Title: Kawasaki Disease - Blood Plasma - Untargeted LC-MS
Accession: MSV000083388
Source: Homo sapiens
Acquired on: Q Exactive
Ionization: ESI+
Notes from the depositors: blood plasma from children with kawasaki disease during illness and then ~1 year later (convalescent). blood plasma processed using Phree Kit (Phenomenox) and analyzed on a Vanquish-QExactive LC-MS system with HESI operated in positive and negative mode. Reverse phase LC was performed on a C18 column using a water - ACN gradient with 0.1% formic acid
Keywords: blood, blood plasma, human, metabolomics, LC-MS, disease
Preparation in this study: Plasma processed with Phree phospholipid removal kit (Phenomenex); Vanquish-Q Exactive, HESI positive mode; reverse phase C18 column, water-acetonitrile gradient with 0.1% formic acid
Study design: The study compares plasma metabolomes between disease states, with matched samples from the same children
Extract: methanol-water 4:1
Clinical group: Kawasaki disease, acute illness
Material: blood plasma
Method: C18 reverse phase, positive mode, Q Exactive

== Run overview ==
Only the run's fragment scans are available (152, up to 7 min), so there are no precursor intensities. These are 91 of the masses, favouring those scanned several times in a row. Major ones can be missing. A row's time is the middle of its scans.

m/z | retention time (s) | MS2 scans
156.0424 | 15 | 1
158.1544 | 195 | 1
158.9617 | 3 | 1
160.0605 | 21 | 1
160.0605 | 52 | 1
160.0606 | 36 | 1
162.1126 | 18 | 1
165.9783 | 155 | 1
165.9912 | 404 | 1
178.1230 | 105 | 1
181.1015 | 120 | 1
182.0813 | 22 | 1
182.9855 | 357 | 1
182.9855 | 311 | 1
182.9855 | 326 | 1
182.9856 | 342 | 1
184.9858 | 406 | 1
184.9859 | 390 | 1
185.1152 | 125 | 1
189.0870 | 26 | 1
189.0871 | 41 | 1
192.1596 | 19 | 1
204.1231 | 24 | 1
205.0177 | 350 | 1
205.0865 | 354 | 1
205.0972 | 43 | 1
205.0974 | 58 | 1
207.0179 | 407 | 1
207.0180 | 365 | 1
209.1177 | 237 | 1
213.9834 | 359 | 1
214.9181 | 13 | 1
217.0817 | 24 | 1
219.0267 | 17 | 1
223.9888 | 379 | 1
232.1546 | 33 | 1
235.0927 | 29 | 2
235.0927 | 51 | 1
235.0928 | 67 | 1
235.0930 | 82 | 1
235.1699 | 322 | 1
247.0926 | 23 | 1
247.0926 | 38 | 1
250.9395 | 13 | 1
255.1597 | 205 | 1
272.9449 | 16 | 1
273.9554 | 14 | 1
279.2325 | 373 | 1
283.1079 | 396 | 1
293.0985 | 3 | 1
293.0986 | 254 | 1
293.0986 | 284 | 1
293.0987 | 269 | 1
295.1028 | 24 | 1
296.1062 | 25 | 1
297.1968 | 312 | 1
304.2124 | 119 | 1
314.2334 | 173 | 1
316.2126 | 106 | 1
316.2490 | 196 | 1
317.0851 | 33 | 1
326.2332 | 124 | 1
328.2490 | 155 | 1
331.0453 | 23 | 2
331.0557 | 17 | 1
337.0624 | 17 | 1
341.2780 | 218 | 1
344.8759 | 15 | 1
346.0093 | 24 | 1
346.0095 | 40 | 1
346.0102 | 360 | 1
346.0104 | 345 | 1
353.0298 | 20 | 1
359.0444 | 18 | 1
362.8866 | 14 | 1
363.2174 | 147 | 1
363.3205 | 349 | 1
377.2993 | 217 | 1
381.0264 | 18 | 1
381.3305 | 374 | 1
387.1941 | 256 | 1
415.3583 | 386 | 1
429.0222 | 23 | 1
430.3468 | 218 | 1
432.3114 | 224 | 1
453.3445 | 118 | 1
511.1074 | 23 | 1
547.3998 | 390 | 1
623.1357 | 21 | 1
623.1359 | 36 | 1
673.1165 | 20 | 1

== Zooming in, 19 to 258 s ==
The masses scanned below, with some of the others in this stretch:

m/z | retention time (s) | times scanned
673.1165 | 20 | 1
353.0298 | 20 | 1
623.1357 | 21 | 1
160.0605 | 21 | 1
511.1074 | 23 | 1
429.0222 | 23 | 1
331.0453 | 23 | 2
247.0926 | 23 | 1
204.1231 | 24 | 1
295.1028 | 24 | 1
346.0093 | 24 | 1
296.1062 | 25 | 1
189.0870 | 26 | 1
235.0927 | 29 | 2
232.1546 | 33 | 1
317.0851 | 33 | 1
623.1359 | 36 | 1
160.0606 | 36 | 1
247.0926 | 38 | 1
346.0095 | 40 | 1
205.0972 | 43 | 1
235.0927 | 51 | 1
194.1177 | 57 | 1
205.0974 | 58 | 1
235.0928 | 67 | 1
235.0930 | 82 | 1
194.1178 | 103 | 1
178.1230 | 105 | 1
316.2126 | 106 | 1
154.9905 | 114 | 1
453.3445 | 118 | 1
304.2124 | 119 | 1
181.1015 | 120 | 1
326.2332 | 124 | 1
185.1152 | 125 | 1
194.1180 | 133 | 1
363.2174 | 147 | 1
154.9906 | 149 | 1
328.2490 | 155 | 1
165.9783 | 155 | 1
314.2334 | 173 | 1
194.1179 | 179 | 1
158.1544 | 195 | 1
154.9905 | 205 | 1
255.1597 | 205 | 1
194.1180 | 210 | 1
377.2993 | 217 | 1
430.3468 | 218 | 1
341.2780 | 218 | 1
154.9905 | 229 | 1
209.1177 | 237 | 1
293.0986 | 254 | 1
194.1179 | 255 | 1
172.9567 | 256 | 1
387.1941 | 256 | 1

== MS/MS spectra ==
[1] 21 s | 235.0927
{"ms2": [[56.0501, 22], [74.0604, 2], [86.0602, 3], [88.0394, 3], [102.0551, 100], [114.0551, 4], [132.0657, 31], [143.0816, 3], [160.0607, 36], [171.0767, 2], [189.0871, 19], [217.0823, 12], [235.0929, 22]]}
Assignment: [M+H]+ of C8H14N2O6, probably Ethylenediaminetriacetic acid, O=C(O)CNCCN(CC(=O)O)CC(=O)O. (p = 0.71). Class: Carboxylic acids and derivatives.
Ranked candidates for C8H14N2O6 [M+H]+:
  Ethylenediaminetriacetic acid, O=C(O)CNCCN(CC(=O)O)CC(=O)O 71%
  none of these 29%
Assigned peaks:
  235.0929: precursor
  217.0823: C8H13N2O5+
  189.0871: C7H13N2O4+
  160.0607: C6H10NO4+
  132.0657: C5H10NO3+
  102.0551: C4H8NO2+
  56.0501: C3H6N+

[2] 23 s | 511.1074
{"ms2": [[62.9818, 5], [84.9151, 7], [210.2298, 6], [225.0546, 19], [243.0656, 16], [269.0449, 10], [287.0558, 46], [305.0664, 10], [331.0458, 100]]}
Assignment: Candidate ion formulas, none certain: C22H23O14+, score 0.54. If C22H23O14+: assigned product ions: 331.0458 C16H11O8+, 305.0664 C15H13O7+, 287.0558 C15H11O6+, 269.0449 C15H9O5+, 243.0656 C14H11O4+, 225.0546 C14H9O3+.

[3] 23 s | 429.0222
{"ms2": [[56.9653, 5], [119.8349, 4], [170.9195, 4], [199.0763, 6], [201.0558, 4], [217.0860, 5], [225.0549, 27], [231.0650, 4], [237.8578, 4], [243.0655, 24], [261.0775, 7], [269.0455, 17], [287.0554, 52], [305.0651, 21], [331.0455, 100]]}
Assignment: Mass differences fit H3PO4 to 331.0455. Candidate ion formulas, none certain: C16H14O12P+, score 0.40.

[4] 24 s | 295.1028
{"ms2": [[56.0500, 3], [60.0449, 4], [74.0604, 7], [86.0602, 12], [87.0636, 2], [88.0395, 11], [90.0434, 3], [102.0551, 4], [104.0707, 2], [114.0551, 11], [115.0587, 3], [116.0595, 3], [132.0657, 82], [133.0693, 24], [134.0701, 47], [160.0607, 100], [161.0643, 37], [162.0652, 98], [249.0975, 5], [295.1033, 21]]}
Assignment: Fragments with one fitting formula: 132.0657 C5H10NO3+, 114.0551 C5H8NO2+, 88.0395 C3H6NO2+, 86.0602 C4H8NO+, 74.0604 C3H8NO+.

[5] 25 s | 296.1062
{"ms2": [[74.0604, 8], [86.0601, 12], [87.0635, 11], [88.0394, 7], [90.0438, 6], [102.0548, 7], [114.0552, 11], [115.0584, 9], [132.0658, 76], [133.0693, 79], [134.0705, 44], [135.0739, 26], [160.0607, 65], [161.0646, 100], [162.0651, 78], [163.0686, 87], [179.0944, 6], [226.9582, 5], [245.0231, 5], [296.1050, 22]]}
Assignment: Fragments with one fitting formula: 132.0658 C5H10NO3+, 114.0552 C5H8NO2+, 102.0548 C4H8NO2+, 88.0394 C3H6NO2+, 86.0601 C4H8NO+, 74.0604 C3H8NO+.

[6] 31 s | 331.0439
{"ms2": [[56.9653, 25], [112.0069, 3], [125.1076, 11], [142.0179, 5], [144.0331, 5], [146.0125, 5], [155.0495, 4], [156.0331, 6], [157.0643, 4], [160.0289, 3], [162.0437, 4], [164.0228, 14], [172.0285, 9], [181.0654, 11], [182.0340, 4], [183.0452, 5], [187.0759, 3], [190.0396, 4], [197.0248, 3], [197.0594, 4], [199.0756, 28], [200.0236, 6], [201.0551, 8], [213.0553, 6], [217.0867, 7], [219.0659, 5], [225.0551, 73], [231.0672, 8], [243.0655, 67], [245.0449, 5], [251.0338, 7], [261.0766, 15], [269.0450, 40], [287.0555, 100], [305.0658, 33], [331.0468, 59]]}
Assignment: Fragments with one fitting formula: 125.1076 C7H13N2+. Candidate ion formulas, none certain: C10H12N4O7P+, score 0.25.

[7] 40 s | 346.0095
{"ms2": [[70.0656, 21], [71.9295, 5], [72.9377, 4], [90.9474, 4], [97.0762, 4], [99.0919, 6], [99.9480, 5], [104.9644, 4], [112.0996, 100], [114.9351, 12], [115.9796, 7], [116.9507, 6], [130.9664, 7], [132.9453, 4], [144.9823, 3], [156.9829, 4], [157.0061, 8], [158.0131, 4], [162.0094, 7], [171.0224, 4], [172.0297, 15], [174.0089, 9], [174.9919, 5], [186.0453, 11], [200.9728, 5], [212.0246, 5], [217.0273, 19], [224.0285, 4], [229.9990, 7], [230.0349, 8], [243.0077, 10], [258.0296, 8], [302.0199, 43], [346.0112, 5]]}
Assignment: Mass differences fit CO2 to 302.0199. Fragments with one fitting formula: 99.0919 C5H11N2+, 70.0656 C4H8N+. Possible markers: 70.0656 (proline immonium).

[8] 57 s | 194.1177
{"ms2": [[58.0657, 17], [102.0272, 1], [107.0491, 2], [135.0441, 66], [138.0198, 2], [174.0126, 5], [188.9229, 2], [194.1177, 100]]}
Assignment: Tentatively (4-carboxyphenyl)methyl-trimethylazanium, C[N+](C)(C)Cc1ccc(C(=O)O)cc1 (C11H16NO2, [M]+). (p = 0.57).
Ranked candidates for C11H16NO2 [M]+:
  (4-carboxyphenyl)methyl-trimethylazanium, C[N+](C)(C)Cc1ccc(C(=O)O)cc1 57%
  (3-carboxyphenyl)methyl-trimethylazanium, C[N+](C)(C)Cc1cccc(C(=O)O)c1 6%
  none of these 37%
Assigned peaks:
  194.1177: precursor
  135.0441: C8H7O2+
  58.0657: C3H8N+

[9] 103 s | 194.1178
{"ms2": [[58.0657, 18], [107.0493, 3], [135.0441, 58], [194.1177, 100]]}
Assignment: Tentatively (4-carboxyphenyl)methyl-trimethylazanium, C[N+](C)(C)Cc1ccc(C(=O)O)cc1 (C11H16NO2, [M]+). (p = 0.58).
Ranked candidates for C11H16NO2 [M]+:
  (4-carboxyphenyl)methyl-trimethylazanium, C[N+](C)(C)Cc1ccc(C(=O)O)cc1 58%
  (3-carboxyphenyl)methyl-trimethylazanium, C[N+](C)(C)Cc1cccc(C(=O)O)c1 6%
  none of these 36%
Assigned peaks:
  194.1177: precursor
  135.0441: C8H7O2+
  107.0493: C7H7O+
  58.0657: C3H8N+

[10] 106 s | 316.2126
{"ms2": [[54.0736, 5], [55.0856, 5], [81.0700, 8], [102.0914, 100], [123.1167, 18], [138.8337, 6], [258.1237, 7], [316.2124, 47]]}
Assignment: Likely formula C16H29NO5 ([M+H]+, ion C16H30NO5+). (p = 0.88).
Ranked candidates for C16H29NO5 [M+H]+:
  COC(=O)CCC(=O)OCCN1C(C)(C)CC(O)CC1(C)C 11%
  CC1(C)CC(OC(=O)CCCC(=O)O)CC(C)(C)N1CCO (in silico) 3%
  COC(=O)CCC(=O)OC1CC(C)(C)N(CCO)C(C)(C)C1 (in silico) 3%
  none of these 83%
Assigned peaks:
  316.2124: precursor
  123.1167: C9H15+
  102.0914: C5H12NO+
  81.0700: C6H9+

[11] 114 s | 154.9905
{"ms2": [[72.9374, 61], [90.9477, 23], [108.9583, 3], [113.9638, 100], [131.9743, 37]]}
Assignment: Likely inorganic or metal-containing ion. (p = 0.80)

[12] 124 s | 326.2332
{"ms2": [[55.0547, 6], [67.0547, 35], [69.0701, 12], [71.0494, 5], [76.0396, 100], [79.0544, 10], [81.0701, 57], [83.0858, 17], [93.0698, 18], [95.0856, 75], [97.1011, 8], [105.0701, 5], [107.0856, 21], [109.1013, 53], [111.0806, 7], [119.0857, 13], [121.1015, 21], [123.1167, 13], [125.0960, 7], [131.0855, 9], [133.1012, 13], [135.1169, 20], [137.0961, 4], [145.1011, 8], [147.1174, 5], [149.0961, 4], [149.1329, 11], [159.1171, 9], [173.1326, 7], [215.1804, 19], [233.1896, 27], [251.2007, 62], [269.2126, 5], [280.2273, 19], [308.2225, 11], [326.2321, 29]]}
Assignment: Tentatively the lipid FA 16:2;O amide of glycine (C18H31NO4, [M+H]+). (p = 0.70).
Assigned peaks:
  326.2321: precursor
  308.2225: C18H30NO3+
  280.2273: C17H30NO2+
  269.2126: C16H29O3+
  251.2007: C16H27O2+
  233.1896: C16H25O+
  215.1804: C16H23+
  173.1326: C13H17+
  159.1171: C12H15+
  149.1329: C11H17+
  149.0961: C10H13O+
  147.1174: C11H15+
  145.1011: C11H13+
  137.0961: C9H13O+
  135.1169: C10H15+
  133.1012: C10H13+
  131.0855: C10H11+
  125.0960: C8H13O+
  123.1167: C9H15+
  121.1015: C9H13+
  119.0857: C9H11+
  111.0806: C7H11O+
  109.1013: C8H13+
  107.0856: C8H11+
  105.0701: C8H9+
  97.1011: C7H13+
  95.0856: C7H11+
  93.0698: C7H9+
  83.0858: C6H11+
  81.0701: C6H9+
  79.0544: C6H7+
  76.0396: C2H6NO2+
  71.0494: C4H7O+
  69.0701: C5H9+
  67.0547: C5H7+
  55.0547: C4H7+

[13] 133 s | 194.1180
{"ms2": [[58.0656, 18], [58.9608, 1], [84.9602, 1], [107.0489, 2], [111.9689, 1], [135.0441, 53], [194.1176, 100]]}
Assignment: Tentatively (4-carboxyphenyl)methyl-trimethylazanium, C[N+](C)(C)Cc1ccc(C(=O)O)cc1 (C11H16NO2, [M]+). (p = 0.58).
Ranked candidates for C11H16NO2 [M]+:
  (4-carboxyphenyl)methyl-trimethylazanium, C[N+](C)(C)Cc1ccc(C(=O)O)cc1 58%
  (3-carboxyphenyl)methyl-trimethylazanium, C[N+](C)(C)Cc1cccc(C(=O)O)c1 6%
  none of these 36%
Assigned peaks:
  194.1176: precursor
  135.0441: C8H7O2+
  107.0489: C7H7O+
  58.0656: C3H8N+

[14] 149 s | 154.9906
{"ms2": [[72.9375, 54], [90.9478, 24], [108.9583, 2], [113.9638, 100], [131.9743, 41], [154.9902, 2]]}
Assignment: Likely inorganic or metal-containing ion. (p = 0.80)

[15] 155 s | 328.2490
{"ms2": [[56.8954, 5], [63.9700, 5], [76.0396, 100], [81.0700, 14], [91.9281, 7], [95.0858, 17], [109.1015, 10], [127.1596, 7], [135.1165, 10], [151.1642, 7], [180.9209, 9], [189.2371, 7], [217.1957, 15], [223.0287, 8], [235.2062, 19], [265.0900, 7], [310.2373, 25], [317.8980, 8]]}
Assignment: Tentatively the lipid FA 16:1;O amide of glycine (C18H33NO4, [M+H]+). (p = 0.52).
Assigned peaks:
  310.2373: C18H32NO3+
  235.2062: C16H27O+
  217.1957: C16H25+
  135.1165: C10H15+
  109.1015: C8H13+
  95.0858: C7H11+
  81.0700: C6H9+
  76.0396: C2H6NO2+

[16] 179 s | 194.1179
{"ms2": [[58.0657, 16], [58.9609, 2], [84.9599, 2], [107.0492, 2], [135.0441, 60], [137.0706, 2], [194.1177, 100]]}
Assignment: Tentatively (4-carboxyphenyl)methyl-trimethylazanium, C[N+](C)(C)Cc1ccc(C(=O)O)cc1 (C11H16NO2, [M]+). (p = 0.58).
Ranked candidates for C11H16NO2 [M]+:
  (4-carboxyphenyl)methyl-trimethylazanium, C[N+](C)(C)Cc1ccc(C(=O)O)cc1 58%
  (3-carboxyphenyl)methyl-trimethylazanium, C[N+](C)(C)Cc1cccc(C(=O)O)c1 6%
  none of these 36%
Assigned peaks:
  194.1177: precursor
  135.0441: C8H7O2+
  58.0657: C3H8N+

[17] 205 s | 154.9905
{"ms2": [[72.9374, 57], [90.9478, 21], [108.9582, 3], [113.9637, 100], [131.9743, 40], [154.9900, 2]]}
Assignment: Likely inorganic or metal-containing ion. (p = 0.80)

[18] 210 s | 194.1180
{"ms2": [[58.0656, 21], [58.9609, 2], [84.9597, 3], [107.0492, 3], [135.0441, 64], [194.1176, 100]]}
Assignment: Tentatively (4-carboxyphenyl)methyl-trimethylazanium, C[N+](C)(C)Cc1ccc(C(=O)O)cc1 (C11H16NO2, [M]+). (p = 0.58).
Ranked candidates for C11H16NO2 [M]+:
  (4-carboxyphenyl)methyl-trimethylazanium, C[N+](C)(C)Cc1ccc(C(=O)O)cc1 58%
  (3-carboxyphenyl)methyl-trimethylazanium, C[N+](C)(C)Cc1cccc(C(=O)O)c1 6%
  none of these 36%
Assigned peaks:
  194.1176: precursor
  135.0441: C8H7O2+
  107.0492: C7H7O+
  58.0656: C3H8N+

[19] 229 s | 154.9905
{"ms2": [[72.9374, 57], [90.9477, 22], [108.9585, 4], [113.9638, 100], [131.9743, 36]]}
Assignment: Likely inorganic or metal-containing ion. (p = 0.80)

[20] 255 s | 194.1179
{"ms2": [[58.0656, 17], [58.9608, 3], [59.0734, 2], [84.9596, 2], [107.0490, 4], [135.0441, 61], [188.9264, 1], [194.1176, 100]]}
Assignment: Tentatively (4-carboxyphenyl)methyl-trimethylazanium, C[N+](C)(C)Cc1ccc(C(=O)O)cc1 (C11H16NO2, [M]+). (p = 0.57).
Ranked candidates for C11H16NO2 [M]+:
  (4-carboxyphenyl)methyl-trimethylazanium, C[N+](C)(C)Cc1ccc(C(=O)O)cc1 57%
  (3-carboxyphenyl)methyl-trimethylazanium, C[N+](C)(C)Cc1cccc(C(=O)O)c1 6%
  none of these 37%
Assigned peaks:
  194.1176: precursor
  135.0441: C8H7O2+
  107.0490: C7H7O+
  58.0656: C3H8N+

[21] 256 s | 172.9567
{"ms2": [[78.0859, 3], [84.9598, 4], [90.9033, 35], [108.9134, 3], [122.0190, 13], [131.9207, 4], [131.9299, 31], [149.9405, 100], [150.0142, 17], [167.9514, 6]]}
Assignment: Likely inorganic or metal-containing ion. (p = 0.80)

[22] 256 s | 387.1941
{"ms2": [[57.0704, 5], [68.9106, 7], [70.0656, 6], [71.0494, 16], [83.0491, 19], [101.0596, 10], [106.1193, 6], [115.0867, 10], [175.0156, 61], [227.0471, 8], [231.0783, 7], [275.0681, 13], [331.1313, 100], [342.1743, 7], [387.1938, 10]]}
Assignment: Tentative composition C21H27N2O5+. (p = 0.75).
Assigned peaks:
  387.1938: precursor
  331.1313: C17H19N2O5+
  275.0681: C13H11N2O5+
  115.0867: C5H11N2O+
  101.0596: C5H9O2+
  83.0491: C5H7O+
  71.0494: C4H7O+
  70.0656: C4H8N+
  57.0704: C4H9+

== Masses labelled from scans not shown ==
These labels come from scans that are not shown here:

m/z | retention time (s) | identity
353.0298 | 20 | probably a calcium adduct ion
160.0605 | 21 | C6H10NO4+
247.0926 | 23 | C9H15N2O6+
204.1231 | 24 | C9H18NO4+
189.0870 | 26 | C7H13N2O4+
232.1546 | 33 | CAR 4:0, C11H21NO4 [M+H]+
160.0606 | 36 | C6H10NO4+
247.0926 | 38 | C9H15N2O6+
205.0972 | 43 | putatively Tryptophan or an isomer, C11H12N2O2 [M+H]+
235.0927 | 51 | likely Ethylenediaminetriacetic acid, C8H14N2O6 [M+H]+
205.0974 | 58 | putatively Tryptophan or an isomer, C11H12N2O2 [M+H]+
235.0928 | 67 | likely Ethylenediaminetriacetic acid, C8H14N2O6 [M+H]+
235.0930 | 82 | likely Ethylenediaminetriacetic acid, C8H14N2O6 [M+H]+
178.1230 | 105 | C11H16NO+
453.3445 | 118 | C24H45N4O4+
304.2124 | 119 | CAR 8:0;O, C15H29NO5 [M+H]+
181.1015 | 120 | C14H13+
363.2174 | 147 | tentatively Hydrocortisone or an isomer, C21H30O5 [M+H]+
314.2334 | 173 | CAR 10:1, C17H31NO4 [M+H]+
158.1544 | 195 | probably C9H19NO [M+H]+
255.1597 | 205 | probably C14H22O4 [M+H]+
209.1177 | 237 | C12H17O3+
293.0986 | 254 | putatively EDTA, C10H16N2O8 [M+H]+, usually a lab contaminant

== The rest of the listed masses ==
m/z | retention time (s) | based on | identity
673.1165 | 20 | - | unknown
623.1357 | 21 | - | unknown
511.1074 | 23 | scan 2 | unknown
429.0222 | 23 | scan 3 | unknown
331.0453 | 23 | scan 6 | unknown
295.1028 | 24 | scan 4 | unknown
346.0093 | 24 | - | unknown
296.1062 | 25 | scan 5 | unknown
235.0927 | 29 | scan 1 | likely Ethylenediaminetriacetic acid, C8H14N2O6 [M+H]+
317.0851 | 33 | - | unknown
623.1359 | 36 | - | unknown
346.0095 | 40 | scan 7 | unknown
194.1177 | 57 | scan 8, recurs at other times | tentatively (4-carboxyphenyl)methyl-trimethylazanium, C11H16NO2 [M]+, usually a lab contaminant (perhaps background, or a peak's tail)
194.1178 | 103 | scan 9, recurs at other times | tentatively (4-carboxyphenyl)methyl-trimethylazanium, C11H16NO2 [M]+, usually a lab contaminant (perhaps background, or a peak's tail)
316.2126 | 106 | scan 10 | probably C16H29NO5 [M+H]+
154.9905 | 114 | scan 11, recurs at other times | probably an inorganic or metal-containing ion (perhaps background, or a peak's tail)
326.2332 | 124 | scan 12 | tentatively FA 16:2;O amide of glycine, C18H31NO4 [M+H]+
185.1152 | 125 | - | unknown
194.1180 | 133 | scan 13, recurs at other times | tentatively (4-carboxyphenyl)methyl-trimethylazanium, C11H16NO2 [M]+, usually a lab contaminant (perhaps background, or a peak's tail)
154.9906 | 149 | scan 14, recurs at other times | probably an inorganic or metal-containing ion (perhaps background, or a peak's tail)
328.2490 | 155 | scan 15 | tentatively FA 16:1;O amide of glycine, C18H33NO4 [M+H]+
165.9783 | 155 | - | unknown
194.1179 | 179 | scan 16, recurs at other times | tentatively (4-carboxyphenyl)methyl-trimethylazanium, C11H16NO2 [M]+, usually a lab contaminant (perhaps background, or a peak's tail)
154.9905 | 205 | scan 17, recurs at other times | probably an inorganic or metal-containing ion (perhaps background, or a peak's tail)
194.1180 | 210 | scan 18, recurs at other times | tentatively (4-carboxyphenyl)methyl-trimethylazanium, C11H16NO2 [M]+, usually a lab contaminant (perhaps background, or a peak's tail)
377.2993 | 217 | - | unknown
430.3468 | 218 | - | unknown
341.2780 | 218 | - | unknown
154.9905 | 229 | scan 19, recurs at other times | probably an inorganic or metal-containing ion (perhaps background, or a peak's tail)
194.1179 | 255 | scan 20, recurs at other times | tentatively (4-carboxyphenyl)methyl-trimethylazanium, C11H16NO2 [M]+, usually a lab contaminant (perhaps background, or a peak's tail)
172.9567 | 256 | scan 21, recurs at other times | probably an inorganic or metal-containing ion (perhaps background, or a peak's tail)
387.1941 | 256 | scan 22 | tentatively C21H27N2O5+